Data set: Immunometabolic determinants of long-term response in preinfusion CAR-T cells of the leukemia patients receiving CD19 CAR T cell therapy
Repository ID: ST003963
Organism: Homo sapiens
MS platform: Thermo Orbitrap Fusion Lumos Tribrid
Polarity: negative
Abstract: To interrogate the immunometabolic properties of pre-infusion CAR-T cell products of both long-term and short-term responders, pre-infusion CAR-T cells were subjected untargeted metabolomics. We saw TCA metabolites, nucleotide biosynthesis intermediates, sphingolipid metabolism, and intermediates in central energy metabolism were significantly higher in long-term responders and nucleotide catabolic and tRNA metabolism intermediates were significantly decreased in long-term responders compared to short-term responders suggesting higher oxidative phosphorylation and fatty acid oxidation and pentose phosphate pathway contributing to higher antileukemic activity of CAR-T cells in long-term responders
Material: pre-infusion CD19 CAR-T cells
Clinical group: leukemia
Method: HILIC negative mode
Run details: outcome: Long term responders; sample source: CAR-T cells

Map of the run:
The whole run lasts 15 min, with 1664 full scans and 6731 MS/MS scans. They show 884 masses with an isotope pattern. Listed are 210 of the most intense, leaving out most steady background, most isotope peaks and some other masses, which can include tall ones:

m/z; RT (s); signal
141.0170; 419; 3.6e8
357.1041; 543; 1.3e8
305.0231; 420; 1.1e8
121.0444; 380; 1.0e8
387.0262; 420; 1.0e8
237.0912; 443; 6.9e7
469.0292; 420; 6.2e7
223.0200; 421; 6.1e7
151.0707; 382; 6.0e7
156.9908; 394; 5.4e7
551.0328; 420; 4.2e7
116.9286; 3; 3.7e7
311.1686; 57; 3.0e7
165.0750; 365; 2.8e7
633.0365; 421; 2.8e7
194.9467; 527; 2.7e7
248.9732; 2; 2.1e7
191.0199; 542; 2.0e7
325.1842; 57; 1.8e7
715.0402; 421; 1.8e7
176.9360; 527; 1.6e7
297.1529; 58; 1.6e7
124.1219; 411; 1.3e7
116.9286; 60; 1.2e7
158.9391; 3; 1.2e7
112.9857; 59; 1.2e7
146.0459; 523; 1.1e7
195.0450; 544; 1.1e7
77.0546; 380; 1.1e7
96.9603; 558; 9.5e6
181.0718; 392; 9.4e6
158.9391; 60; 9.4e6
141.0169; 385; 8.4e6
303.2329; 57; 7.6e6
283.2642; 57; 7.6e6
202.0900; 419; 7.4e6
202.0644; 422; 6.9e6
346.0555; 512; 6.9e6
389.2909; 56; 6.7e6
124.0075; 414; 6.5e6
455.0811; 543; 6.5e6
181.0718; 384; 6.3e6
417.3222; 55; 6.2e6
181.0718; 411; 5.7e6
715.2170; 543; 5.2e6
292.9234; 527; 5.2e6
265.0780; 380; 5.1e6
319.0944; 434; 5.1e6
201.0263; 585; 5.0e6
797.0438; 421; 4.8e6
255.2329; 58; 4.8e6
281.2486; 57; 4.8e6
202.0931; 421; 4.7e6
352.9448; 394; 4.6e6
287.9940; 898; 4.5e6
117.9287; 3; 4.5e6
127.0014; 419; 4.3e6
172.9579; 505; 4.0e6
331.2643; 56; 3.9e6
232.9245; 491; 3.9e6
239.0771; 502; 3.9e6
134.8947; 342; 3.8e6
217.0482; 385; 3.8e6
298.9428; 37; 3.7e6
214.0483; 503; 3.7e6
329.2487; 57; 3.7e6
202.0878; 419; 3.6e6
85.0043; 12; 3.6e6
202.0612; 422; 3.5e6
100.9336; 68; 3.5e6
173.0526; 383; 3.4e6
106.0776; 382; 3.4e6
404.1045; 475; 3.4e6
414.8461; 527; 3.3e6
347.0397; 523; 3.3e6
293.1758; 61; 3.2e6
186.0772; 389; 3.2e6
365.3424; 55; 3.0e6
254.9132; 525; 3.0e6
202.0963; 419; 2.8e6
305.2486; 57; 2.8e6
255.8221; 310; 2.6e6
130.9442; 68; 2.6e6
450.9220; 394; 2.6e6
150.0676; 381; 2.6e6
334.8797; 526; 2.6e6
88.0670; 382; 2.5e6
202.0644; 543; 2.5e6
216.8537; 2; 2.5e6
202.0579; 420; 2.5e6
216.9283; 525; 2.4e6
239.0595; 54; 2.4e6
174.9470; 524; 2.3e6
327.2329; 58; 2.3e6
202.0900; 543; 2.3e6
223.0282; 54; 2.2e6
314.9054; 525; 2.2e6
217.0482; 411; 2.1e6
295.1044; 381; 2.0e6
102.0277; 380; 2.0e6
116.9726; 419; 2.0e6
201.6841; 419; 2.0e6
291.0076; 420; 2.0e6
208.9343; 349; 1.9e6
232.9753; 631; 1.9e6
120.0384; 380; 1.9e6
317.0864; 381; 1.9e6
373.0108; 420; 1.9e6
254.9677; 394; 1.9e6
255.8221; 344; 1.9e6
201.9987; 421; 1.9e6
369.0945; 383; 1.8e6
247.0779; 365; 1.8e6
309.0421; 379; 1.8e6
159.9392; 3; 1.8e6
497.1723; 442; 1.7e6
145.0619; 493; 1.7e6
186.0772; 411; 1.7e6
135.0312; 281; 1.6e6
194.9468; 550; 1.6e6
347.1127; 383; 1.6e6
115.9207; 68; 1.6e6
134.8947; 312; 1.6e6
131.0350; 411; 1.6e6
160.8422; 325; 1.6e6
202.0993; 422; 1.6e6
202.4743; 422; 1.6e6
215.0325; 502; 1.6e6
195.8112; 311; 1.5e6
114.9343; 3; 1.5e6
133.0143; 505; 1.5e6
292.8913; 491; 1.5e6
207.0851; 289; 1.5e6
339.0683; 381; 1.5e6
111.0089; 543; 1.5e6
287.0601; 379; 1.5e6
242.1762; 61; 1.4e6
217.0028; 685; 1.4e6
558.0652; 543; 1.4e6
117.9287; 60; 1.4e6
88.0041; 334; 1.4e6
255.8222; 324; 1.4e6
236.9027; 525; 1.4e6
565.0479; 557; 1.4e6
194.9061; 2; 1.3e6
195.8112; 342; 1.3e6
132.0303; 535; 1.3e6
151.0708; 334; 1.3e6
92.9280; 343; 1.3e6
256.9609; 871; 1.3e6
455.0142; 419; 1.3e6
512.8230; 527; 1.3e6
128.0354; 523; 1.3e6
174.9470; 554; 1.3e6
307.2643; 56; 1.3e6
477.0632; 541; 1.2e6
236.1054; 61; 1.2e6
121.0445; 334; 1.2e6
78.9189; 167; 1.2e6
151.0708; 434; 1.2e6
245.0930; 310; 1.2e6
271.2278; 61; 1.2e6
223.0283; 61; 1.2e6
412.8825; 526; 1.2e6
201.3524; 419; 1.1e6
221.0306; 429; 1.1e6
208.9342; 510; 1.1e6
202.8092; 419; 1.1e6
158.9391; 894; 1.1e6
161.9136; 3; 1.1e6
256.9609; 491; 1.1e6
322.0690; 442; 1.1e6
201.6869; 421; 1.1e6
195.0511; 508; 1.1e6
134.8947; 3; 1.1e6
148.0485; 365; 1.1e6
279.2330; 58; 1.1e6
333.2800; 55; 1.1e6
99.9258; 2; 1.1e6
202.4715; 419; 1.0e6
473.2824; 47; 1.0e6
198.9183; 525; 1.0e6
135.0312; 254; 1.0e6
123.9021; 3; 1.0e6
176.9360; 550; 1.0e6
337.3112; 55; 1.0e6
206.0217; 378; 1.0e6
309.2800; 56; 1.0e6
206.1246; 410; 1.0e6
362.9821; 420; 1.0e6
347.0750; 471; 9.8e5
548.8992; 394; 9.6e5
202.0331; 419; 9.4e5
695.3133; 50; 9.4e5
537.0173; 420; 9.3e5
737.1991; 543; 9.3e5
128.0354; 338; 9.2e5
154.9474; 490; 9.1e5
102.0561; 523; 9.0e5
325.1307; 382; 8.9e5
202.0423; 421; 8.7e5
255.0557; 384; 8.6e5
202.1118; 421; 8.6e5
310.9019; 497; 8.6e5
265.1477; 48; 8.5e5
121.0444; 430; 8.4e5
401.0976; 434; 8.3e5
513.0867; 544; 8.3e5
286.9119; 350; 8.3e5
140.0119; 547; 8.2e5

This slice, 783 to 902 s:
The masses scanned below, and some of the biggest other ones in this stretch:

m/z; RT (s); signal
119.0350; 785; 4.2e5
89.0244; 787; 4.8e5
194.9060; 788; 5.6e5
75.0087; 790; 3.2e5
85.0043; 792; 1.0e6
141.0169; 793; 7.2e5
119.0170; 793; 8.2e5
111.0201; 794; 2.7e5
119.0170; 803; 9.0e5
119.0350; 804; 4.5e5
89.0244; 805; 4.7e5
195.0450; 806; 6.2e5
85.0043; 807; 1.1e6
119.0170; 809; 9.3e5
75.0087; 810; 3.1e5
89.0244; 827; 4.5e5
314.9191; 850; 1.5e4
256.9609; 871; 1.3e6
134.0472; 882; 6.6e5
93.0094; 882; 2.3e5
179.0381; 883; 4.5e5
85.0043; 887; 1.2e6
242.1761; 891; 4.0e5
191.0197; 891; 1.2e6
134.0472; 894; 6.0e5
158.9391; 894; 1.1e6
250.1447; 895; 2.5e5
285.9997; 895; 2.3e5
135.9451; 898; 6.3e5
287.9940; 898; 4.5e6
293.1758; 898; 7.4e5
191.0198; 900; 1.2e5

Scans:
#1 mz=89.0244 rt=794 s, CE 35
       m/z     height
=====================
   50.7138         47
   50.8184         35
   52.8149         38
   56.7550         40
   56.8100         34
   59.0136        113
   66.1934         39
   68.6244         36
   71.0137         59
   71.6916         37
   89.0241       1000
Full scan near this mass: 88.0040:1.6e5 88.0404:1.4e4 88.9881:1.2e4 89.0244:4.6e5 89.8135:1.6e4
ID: [M-H]- of C3H6O3; a weak lead is Glyceraldehyde, O=CC(O)CO or something close to it.

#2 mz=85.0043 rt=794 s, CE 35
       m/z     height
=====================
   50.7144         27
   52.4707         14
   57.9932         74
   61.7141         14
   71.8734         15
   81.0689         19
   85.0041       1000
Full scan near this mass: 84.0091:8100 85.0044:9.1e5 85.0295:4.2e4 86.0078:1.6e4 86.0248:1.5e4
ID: The ion is C2HN2O2-. This scan alone may not settle the call.

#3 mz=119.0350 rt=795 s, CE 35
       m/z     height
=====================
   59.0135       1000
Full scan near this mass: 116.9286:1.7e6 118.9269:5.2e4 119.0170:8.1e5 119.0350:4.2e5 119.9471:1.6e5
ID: The ion is C4H7O4-. The spectrum may be mixed.
Peaks:
  59.0135 = C2H3O2- (C2H4O2 lost)

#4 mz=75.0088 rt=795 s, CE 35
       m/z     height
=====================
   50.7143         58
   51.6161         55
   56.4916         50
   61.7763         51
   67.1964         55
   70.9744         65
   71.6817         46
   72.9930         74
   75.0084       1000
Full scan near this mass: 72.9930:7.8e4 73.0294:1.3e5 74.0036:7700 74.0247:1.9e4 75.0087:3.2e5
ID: The ion is C2H3O3-. This scan alone may not settle the call.

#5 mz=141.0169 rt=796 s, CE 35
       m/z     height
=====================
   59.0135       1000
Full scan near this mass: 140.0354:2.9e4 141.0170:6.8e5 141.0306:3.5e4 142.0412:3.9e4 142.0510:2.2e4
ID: Ion C4H6NaO4-, likely [M+Na-2H]- of C4H8O4; structure open. This ion alone may not settle the call.
Peaks:
  59.0135 = C2H3O2- (C2H3NaO2 lost)

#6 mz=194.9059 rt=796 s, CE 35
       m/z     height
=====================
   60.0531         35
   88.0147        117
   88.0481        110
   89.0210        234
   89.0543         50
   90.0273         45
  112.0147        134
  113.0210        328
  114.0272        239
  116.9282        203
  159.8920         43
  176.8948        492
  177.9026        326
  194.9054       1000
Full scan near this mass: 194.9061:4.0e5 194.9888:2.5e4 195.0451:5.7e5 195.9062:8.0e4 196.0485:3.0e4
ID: Likely metal adduct ion. The spectrum may be mixed.

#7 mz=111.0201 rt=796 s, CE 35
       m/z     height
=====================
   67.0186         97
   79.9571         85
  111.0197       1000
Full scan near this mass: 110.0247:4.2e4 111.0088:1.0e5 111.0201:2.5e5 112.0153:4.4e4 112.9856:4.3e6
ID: Ion C4H3N2O2-, likely [M-H]- of C4H4N2O2; structure open.

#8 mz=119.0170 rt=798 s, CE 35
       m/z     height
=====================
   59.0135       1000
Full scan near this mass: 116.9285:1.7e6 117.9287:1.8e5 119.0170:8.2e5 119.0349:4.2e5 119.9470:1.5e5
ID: Ion C4H7O2S-, likely [M-H]- of C4H8O2S; structure open.
Structure candidates for C4H8O2S [M-H]-, most likely first:
  3-(Methylthio)propionic acid, CSCCC(=O)O 16%
  2-sulfanylethyl acetate, CC(=O)OCCS 3%
  something else 81%
Peaks:
  59.0135 = C2H3O2- (C2H4S lost)

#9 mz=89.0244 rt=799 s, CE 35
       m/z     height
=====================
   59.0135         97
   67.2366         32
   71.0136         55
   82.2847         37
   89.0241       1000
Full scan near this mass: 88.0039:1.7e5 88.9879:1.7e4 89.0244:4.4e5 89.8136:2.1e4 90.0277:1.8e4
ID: [M-H]- of C3H6O3; a weak lead is Glyceraldehyde, O=CC(O)CO or something close to it.
Peaks:
  59.0135 = C2H3O2- (CH2O lost)
  71.0136 = C3H3O2- (H2O lost)
  89.0241 = precursor

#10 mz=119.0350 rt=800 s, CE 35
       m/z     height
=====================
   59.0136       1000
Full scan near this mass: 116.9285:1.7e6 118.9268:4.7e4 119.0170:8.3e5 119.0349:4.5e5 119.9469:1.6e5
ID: The ion is C4H7O4-. The spectrum may be mixed.
Peaks:
  59.0136 = C2H3O2- (C2H4O2 lost)

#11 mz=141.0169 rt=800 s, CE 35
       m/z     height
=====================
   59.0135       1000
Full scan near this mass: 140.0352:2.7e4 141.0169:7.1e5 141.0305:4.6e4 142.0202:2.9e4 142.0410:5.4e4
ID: Ion C4H6NaO4-, likely [M+Na-2H]- of C4H8O4; structure open. This ion alone may not settle the call.
Peaks:
  59.0135 = C2H3O2- (C2H3NaO2 lost)

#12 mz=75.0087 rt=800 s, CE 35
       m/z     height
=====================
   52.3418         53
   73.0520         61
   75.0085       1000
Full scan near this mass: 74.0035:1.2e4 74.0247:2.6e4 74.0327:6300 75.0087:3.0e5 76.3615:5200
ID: The ion is C2H3O3-. This scan alone may not settle the call.

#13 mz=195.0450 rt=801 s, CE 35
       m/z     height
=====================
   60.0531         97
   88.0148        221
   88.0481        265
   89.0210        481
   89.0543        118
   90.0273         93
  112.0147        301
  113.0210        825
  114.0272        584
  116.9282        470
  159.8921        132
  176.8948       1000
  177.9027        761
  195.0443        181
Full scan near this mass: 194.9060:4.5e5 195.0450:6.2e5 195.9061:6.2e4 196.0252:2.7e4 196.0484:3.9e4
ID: Best ion formula, uncertain: C5H11N2O4S-. The call may need more than this one scan. Much of the strong signal is not assigned to this ion.

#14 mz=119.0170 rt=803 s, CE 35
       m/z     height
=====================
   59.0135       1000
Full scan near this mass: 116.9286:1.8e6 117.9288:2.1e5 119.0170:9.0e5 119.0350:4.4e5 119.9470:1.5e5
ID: Ion C4H7O2S-, likely [M-H]- of C4H8O2S; structure open.
Structure candidates for C4H8O2S [M-H]-, most likely first:
  3-(Methylthio)propionic acid, CSCCC(=O)O 16%
  2-sulfanylethyl acetate, CC(=O)OCCS 3%
  something else 81%
Peaks:
  59.0135 = C2H3O2- (C2H4S lost)

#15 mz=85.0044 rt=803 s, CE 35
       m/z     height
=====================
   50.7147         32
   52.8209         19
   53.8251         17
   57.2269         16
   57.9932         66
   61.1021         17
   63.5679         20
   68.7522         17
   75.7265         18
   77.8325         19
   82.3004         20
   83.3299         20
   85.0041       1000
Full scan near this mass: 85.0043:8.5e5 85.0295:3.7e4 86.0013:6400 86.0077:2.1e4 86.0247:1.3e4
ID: The ion is C2HN2O2-. This scan alone may not settle the call.

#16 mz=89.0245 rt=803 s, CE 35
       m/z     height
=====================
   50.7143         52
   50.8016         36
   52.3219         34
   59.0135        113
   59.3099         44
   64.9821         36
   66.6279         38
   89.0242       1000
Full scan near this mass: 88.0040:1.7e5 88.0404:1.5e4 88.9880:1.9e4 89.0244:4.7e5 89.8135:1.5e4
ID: The ion is C3H5O3-. This scan alone may not settle the call.

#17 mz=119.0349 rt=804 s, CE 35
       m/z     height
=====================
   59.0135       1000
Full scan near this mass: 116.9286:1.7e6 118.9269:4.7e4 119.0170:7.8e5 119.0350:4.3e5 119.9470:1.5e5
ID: The ion is C4H7O4-. The spectrum may be mixed.
Peaks:
  59.0135 = C2H3O2- (C2H4O2 lost)

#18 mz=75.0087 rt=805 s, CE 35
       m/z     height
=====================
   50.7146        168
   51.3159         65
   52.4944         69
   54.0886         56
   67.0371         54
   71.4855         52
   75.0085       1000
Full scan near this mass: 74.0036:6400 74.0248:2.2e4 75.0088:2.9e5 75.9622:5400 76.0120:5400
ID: The ion is C2H3O3-. This scan alone may not settle the call.

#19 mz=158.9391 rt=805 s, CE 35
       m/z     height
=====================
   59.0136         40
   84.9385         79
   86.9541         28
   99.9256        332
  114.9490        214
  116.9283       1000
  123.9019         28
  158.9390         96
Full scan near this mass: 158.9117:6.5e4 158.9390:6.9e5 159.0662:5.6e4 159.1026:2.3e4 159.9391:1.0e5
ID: Likely inorganic or metal-containing ion.

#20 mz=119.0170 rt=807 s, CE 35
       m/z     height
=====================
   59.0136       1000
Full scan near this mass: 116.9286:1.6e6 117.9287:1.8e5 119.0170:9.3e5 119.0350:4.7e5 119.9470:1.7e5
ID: Ion C4H7O2S-, likely [M-H]- of C4H8O2S; structure open.
Structure candidates for C4H8O2S [M-H]-, most likely first:
  3-(Methylthio)propionic acid, CSCCC(=O)O 16%
  2-sulfanylethyl acetate, CC(=O)OCCS 3%
  something else 81%
Peaks:
  59.0136 = C2H3O2- (C2H4S lost)

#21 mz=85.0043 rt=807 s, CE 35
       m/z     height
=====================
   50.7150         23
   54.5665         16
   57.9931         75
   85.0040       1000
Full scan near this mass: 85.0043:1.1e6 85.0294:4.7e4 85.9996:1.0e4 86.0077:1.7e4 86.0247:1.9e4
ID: Ion C2HN2O2-, likely [M-H]- of C2H2N2O2; structure open. This scan alone may not settle the call.
Structure candidates for C2H2N2O2 [M-H]-, most likely first:
  1-cyano-N-hydroxyformamide, N#CC(=O)NO 11%
  something else 89%
Peaks:
  57.9931 = CNO2- (HCN lost)
  85.0040 = precursor

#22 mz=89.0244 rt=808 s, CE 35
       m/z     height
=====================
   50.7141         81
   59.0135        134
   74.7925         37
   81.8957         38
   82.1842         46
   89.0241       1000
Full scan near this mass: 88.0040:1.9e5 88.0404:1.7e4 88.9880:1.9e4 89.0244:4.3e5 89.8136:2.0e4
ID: The ion is C3H5O3-. This scan alone may not settle the call.

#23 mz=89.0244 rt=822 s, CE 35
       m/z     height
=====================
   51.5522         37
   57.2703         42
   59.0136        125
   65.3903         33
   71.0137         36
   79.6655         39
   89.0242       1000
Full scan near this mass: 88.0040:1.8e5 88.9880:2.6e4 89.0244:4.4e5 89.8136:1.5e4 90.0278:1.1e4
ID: Ion C3H5O3-, likely [M-H]- of C3H6O3; structure open.
Structure candidates for C3H6O3 [M-H]-, most likely first:
  Glyceraldehyde, O=CC(O)CO 18%
  3-hydroxypropionic acid, O=C(O)CCO 16%
  Lactic acid, CC(O)C(=O)O 5%
  something else 61%
Peaks:
  59.0136 = C2H3O2- (CH2O lost)
  71.0137 = C3H3O2- (H2O lost)
  89.0242 = precursor

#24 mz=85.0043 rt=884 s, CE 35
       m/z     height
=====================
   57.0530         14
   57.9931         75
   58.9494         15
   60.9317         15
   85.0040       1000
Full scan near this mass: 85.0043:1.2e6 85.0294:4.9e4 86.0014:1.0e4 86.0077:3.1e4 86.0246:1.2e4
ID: Ion C2HN2O2-, likely [M-H]- of C2H2N2O2; structure open.
Peaks:
  57.9931 = CNO2- (HCN lost)
  85.0040 = precursor

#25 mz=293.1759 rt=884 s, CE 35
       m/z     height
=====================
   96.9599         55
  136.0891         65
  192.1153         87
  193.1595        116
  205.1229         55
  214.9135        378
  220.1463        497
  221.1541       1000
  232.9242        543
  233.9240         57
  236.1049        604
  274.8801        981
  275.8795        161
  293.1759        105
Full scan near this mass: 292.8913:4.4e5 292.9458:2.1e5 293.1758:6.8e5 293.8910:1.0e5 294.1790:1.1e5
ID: Ion C17H25O4-, likely [M-H]- of C17H26O4; structure open.
Structure candidates for C17H26O4 [M-H]-, most likely first:
  CC(C)(C)C1=CC(O)(CCC(=O)O)C=C(C(C)(C)C)C1=O 37%
  2-(3,5-ditert-butyl-4-hydroxyphenoxy)propanoic acid, CC(Oc1cc(C(C)(C)C)c(O)c(C(C)(C)C)c1)C(=O)O 4%
  CCOC(=O)C1=CC(O)(C(C)(C)C)C(=O)C(C(C)(C)C)=C1 3%
  something else 56%
Peaks:
  193.1595 = C13H21O-
  205.1229 = C13H17O2- (C4H8O2 lost)
  220.1463 = C14H20O2-•
  221.1541 = C14H21O2- (C3H4O2 lost)
  236.1049 = C13H16O4-•
  293.1759 = precursor

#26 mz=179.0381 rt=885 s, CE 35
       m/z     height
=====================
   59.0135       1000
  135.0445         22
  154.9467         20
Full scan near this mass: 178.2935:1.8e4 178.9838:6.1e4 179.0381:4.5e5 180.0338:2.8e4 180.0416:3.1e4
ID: Best ion formula, uncertain: C6H11O4S-.
Peaks:
  59.0135 = C2H3O2-

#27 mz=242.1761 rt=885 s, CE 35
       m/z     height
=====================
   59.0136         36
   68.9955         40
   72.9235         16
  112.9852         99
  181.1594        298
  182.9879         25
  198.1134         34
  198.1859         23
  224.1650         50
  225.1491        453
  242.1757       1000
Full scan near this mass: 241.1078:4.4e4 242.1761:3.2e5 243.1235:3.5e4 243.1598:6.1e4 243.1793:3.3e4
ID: Ion C13H24NO3-, likely [M-H]- of C13H25NO3; structure open. Class: Fatty Acyls.
Structure candidates for C13H25NO3 [M-H]-, most likely first:
  13-amino-13-oxotridecanoic acid, NC(=O)CCCCCCCCCCCC(=O)O (in silico) 18%
  something else 82%
Peaks:
  59.0136 = C2H3O2-
  181.1594 = C12H21O- (CH3NO2 lost)
  198.1134 = C10H16NO3- (C3H8 lost)
  198.1859 = C12H24NO- (CO2 lost)
  224.1650 = C13H22NO2- (H2O lost)
  225.1491 = C13H21O3- (NH3 lost)
  242.1757 = precursor

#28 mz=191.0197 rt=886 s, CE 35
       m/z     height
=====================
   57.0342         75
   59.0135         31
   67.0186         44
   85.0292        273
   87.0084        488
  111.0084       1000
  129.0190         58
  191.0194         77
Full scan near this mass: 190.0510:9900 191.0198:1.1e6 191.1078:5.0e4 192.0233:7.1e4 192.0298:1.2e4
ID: Neutral formula C6H8O7 ([M-H]-); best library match Citric acid, SMILES O=C(O)CC(O)(CC(=O)O)C(=O)O.
Peaks:
  57.0342 = C3H5O-
  59.0135 = C2H3O2- acetate or sugar cross-ring ion
  67.0186 = C4H3O-
  85.0292 = C4H5O2-
  87.0084 = C3H3O3-
  111.0084 = C5H3O3- (CH4O4 lost)
  129.0190 = C5H5O4- (CH2O3 lost)
  191.0194 = precursor

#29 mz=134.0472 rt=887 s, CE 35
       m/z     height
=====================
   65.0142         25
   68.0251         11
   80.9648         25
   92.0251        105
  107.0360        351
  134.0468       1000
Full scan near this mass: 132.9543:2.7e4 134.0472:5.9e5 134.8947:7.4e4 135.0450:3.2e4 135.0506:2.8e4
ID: Best structure, with high confidence: Adenine, Nc1nc[nH]c2ncnc1-2 (C5H5N5, [M-H]-).
Structure candidates for C5H5N5 [M-H]-, most likely first:
  Adenine, Nc1nc[nH]c2ncnc1-2 95%
  something else 5%
Peaks:
  65.0142 = C3HN2- (C2H3N3 lost)
  92.0251 = C4H2N3- (CH2N2 lost)
  107.0360 = C4H3N4- (HCN lost)
  134.0468 = precursor

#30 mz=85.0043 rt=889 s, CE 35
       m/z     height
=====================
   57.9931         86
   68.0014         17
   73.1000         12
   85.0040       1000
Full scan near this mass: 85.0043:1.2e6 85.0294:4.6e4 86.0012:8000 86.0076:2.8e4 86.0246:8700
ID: Ion C2HN2O2-, likely [M-H]- of C2H2N2O2; structure open.
Structure candidates for C2H2N2O2 [M-H]-, most likely first:
  1-cyano-N-hydroxyformamide, N#CC(=O)NO 30%
  Furoxan, [O-][n+]1ccno1 9%
  something else 61%
Peaks:
  57.9931 = CNO2- (HCN lost)
  68.0014 = C2N2O-•
  85.0040 = precursor

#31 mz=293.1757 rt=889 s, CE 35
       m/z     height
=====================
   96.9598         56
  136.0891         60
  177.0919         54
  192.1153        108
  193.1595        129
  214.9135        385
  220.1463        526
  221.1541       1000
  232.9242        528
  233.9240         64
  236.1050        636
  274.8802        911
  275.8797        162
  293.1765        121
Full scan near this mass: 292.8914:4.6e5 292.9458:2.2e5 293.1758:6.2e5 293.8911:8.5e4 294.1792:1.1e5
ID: Ion C17H25O4-, likely [M-H]- of C17H26O4; structure open.
Structure candidates for C17H26O4 [M-H]-, most likely first:
  CC(C)(C)C1=CC(O)(CCC(=O)O)C=C(C(C)(C)C)C1=O 37%
  2-(3,5-ditert-butyl-4-hydroxyphenoxy)propanoic acid, CC(Oc1cc(C(C)(C)C)c(O)c(C(C)(C)C)c1)C(=O)O 4%
  CCOC(=O)C1=CC(O)(C(C)(C)C)C(=O)C(C(C)(C)C)=C1 3%
  something else 56%
Peaks:
  177.0919 = C11H13O2-
  192.1153 = C12H16O2-•
  193.1595 = C13H21O-
  220.1463 = C14H20O2-•
  221.1541 = C14H21O2- (C3H4O2 lost)
  236.1050 = C13H16O4-•
  293.1765 = precursor

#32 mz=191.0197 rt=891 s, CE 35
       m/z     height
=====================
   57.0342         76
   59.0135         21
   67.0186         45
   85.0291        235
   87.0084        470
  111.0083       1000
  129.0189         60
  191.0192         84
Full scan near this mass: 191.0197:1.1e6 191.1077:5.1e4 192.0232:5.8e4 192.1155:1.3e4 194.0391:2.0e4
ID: [M-H]-, C6H8O7, O=C(O)CC(O)(CC(=O)O)C(=O)O, Citric acid [level 2].
Peaks:
  57.0342 = C3H5O-
  59.0135 = C2H3O2- acetate or sugar cross-ring ion
  67.0186 = C4H3O-
  85.0291 = C4H5O2-
  87.0084 = C3H3O3-
  111.0083 = C5H3O3- (CH4O4 lost)
  129.0189 = C5H5O4- (CH2O3 lost)
  191.0192 = precursor

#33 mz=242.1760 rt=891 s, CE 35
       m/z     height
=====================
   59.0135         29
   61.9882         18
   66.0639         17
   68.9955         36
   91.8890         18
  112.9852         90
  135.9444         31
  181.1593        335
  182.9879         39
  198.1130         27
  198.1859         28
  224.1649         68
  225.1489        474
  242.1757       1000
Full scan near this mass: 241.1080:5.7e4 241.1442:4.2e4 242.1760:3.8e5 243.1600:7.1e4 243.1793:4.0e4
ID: Ion C13H24NO3-, likely [M-H]- of C13H25NO3; structure open. Class: Fatty Acyls.
Structure candidates for C13H25NO3 [M-H]-, most likely first:
  13-amino-13-oxotridecanoic acid, NC(=O)CCCCCCCCCCCC(=O)O (in silico) 18%
  something else 82%
Peaks:
  59.0135 = C2H3O2-
  181.1593 = C12H21O- (CH3NO2 lost)
  198.1130 = C10H16NO3- (C3H8 lost)
  198.1859 = C12H24NO- (CO2 lost)
  224.1649 = C13H22NO2- (H2O lost)
  225.1489 = C13H21O3- (NH3 lost)
  242.1757 = precursor

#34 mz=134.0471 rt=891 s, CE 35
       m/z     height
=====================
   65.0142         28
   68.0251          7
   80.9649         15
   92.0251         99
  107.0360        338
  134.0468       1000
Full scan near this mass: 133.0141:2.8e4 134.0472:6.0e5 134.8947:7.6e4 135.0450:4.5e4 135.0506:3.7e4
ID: Best structure, with high confidence: Adenine, Nc1nc[nH]c2ncnc1-2 (C5H5N5, [M-H]-).
Structure candidates for C5H5N5 [M-H]-, most likely first:
  Adenine, Nc1nc[nH]c2ncnc1-2 95%
  something else 5%
Peaks:
  65.0142 = C3HN2- (C2H3N3 lost)
  92.0251 = C4H2N3- (CH2N2 lost)
  107.0360 = C4H3N4- (HCN lost)
  134.0468 = precursor

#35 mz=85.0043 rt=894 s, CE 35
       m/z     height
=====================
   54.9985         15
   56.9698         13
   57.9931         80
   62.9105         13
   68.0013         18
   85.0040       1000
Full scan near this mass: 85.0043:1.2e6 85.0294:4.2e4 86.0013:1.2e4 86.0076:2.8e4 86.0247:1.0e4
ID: Ion C2HN2O2-, likely [M-H]- of C2H2N2O2; structure open.
Structure candidates for C2H2N2O2 [M-H]-, most likely first:
  1-cyano-N-hydroxyformamide, N#CC(=O)NO 30%
  Furoxan, [O-][n+]1ccno1 6%
  something else 64%
Peaks:
  57.9931 = CNO2- (HCN lost)
  68.0013 = C2N2O-•
  85.0040 = precursor

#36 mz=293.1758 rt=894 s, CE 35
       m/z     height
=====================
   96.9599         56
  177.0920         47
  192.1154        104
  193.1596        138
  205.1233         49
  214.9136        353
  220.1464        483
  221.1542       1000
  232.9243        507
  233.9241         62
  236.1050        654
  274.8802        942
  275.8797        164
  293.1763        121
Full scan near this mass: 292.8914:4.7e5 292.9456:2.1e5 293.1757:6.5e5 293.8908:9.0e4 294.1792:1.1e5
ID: Ion C17H25O4-, likely [M-H]- of C17H26O4; structure open.
Structure candidates for C17H26O4 [M-H]-, most likely first:
  CC(C)(C)C1=CC(O)(CCC(=O)O)C=C(C(C)(C)C)C1=O 37%
  2-(3,5-ditert-butyl-4-hydroxyphenoxy)propanoic acid, CC(Oc1cc(C(C)(C)C)c(O)c(C(C)(C)C)c1)C(=O)O 4%
  CCOC(=O)C1=CC(O)(C(C)(C)C)C(=O)C(C(C)(C)C)=C1 3%
  something else 56%
Peaks:
  177.0920 = C11H13O2-
  192.1154 = C12H16O2-•
  193.1596 = C13H21O-
  205.1233 = C13H17O2- (C4H8O2 lost)
  220.1464 = C14H20O2-•
  221.1542 = C14H21O2- (C3H4O2 lost)
  236.1050 = C13H16O4-•
  293.1763 = precursor

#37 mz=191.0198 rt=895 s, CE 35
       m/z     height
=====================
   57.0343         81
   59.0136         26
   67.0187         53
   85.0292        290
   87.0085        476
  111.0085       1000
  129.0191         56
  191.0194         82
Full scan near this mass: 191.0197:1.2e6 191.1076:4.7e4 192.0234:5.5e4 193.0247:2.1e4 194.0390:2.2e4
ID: Neutral formula C6H8O7 ([M-H]-); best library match Citric acid, SMILES C(=O)(O)C(O)(CC(=O)O)CC(=O)O.
Peaks:
  57.0343 = C3H5O-
  59.0136 = C2H3O2- acetate or sugar cross-ring ion
  67.0187 = C4H3O-
  85.0292 = C4H5O2-
  87.0085 = C3H3O3-
  111.0085 = C5H3O3- (CH4O4 lost)
  129.0191 = C5H5O4- (CH2O3 lost)
  191.0194 = precursor

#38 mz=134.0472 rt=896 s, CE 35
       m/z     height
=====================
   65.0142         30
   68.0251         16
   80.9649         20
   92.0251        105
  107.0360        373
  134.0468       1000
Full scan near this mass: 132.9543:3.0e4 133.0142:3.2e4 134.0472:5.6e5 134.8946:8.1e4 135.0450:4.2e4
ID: Best structure, with high confidence: Adenine, Nc1nc[nH]c2ncnc1-2 (C5H5N5, [M-H]-).
Structure candidates for C5H5N5 [M-H]-, most likely first:
  Adenine, Nc1nc[nH]c2ncnc1-2 95%
  something else 5%
Peaks:
  65.0142 = C3HN2- (C2H3N3 lost)
  92.0251 = C4H2N3- (CH2N2 lost)
  107.0360 = C4H3N4- (HCN lost)
  134.0468 = precursor

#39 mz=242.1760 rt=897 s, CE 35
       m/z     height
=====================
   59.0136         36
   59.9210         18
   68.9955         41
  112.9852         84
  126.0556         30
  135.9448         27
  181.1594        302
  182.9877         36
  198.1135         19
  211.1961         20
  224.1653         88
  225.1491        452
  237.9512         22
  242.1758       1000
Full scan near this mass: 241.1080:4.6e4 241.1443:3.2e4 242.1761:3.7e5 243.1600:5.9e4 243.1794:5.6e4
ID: Ion C13H24NO3-, likely [M-H]- of C13H25NO3; structure open. Class: Fatty Acyls.
Structure candidates for C13H25NO3 [M-H]-, most likely first:
  13-amino-13-oxotridecanoic acid, NC(=O)CCCCCCCCCCCC(=O)O (in silico) 17%
  something else 83%
Peaks:
  59.0136 = C2H3O2-
  126.0556 = C6H8NO2-
  181.1594 = C12H21O- (CH3NO2 lost)
  198.1135 = C10H16NO3- (C3H8 lost)
  224.1653 = C13H22NO2- (H2O lost)
  225.1491 = C13H21O3- (NH3 lost)
  242.1758 = precursor

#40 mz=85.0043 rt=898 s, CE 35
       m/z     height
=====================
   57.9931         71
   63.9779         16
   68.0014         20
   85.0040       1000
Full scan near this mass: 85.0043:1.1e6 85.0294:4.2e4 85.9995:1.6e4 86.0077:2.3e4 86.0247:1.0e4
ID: Ion C2HN2O2-, likely [M-H]- of C2H2N2O2; structure open.
Structure candidates for C2H2N2O2 [M-H]-, most likely first:
  1-cyano-N-hydroxyformamide, N#CC(=O)NO 13%
  something else 87%
Peaks:
  57.9931 = CNO2- (HCN lost)
  68.0014 = C2N2O-•
  85.0040 = precursor

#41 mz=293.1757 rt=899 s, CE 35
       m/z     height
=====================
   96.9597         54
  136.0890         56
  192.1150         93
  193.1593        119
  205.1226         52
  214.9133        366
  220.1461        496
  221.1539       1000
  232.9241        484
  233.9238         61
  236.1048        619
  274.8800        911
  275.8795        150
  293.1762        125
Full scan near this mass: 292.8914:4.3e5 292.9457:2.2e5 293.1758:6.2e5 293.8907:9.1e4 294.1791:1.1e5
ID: Ion C17H25O4-, likely [M-H]- of C17H26O4; structure open.
Structure candidates for C17H26O4 [M-H]-, most likely first:
  CC(C)(C)C1=CC(O)(CCC(=O)O)C=C(C(C)(C)C)C1=O 37%
  2-(3,5-ditert-butyl-4-hydroxyphenoxy)propanoic acid, CC(Oc1cc(C(C)(C)C)c(O)c(C(C)(C)C)c1)C(=O)O 4%
  CCOC(=O)C1=CC(O)(C(C)(C)C)C(=O)C(C(C)(C)C)=C1 3%
  something else 56%
Peaks:
  193.1593 = C13H21O-
  205.1226 = C13H17O2- (C4H8O2 lost)
  220.1461 = C14H20O2-•
  221.1539 = C14H21O2- (C3H4O2 lost)
  236.1048 = C13H16O4-•
  293.1762 = precursor

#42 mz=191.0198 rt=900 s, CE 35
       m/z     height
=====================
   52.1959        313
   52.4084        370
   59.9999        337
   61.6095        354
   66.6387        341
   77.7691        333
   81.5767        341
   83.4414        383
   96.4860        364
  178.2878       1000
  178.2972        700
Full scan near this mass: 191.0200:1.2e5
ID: The ion is C6H7O7-. This scan alone may not settle the call. Much of the strong signal is not assigned to this ion.

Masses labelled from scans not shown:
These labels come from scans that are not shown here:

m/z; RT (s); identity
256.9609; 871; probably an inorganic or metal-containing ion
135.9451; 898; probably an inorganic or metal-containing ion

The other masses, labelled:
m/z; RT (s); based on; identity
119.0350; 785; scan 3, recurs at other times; C4H7O4- (the spectrum may be mixed) (perhaps background, or a peak's tail)
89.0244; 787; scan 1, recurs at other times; tentatively Glyceraldehyde or an isomer, C3H6O3 [M-H]- (perhaps background, or a peak's tail)
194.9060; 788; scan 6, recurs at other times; probably a metal adduct ion (perhaps background, or a peak's tail)
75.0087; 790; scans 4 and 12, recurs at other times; probably C2H3O3- (perhaps background, or a peak's tail)
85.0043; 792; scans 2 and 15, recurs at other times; probably C2HN2O2- (perhaps background, or a peak's tail)
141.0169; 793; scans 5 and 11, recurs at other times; probably C4H8O4 [M+Na-2H]- (perhaps background, or a peak's tail)
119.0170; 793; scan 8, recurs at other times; probably C4H8O2S [M-H]- (perhaps background, or a peak's tail)
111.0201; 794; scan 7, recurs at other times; probably C4H4N2O2 [M-H]- (perhaps background, or a peak's tail)
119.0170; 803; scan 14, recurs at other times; probably C4H8O2S [M-H]- (perhaps background, or a peak's tail)
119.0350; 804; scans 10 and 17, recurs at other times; C4H7O4- (the spectrum may be mixed) (perhaps background, or a peak's tail)
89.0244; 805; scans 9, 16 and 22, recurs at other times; tentatively Glyceraldehyde or an isomer, C3H6O3 [M-H]- (perhaps background, or a peak's tail)
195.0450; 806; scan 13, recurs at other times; tentatively C5H11N2O4S- (the spectrum may be mixed) (perhaps background, or a peak's tail)
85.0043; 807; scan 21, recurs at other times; probably C2H2N2O2 [M-H]- (perhaps background, or a peak's tail)
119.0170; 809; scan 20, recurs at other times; probably C4H8O2S [M-H]- (perhaps background, or a peak's tail)
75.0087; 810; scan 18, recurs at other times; probably C2H3O3- (perhaps background, or a peak's tail)
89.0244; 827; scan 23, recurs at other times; probably C3H6O3 [M-H]- (perhaps background, or a peak's tail)
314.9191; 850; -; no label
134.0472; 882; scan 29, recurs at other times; Adenine, C5H5N5 [M-H]- (perhaps background, or a peak's tail)
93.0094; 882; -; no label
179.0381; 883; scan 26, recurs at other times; tentatively C6H11O4S- (perhaps background, or a peak's tail)
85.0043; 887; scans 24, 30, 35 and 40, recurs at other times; probably C2H2N2O2 [M-H]- (perhaps background, or a peak's tail)
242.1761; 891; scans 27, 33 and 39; probably C13H25NO3 [M-H]-
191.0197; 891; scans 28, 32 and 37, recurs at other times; putatively Citric acid, C6H8O7 [M-H]- (perhaps background, or a peak's tail)
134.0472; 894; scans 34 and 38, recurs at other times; Adenine, C5H5N5 [M-H]- (perhaps background, or a peak's tail)
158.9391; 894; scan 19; probably an inorganic or metal-containing ion
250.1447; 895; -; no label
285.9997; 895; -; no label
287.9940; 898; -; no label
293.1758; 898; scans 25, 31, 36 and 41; probably C17H26O4 [M-H]-
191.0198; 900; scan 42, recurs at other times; probably C6H7O7- (the spectrum may be mixed) (perhaps background, or a peak's tail)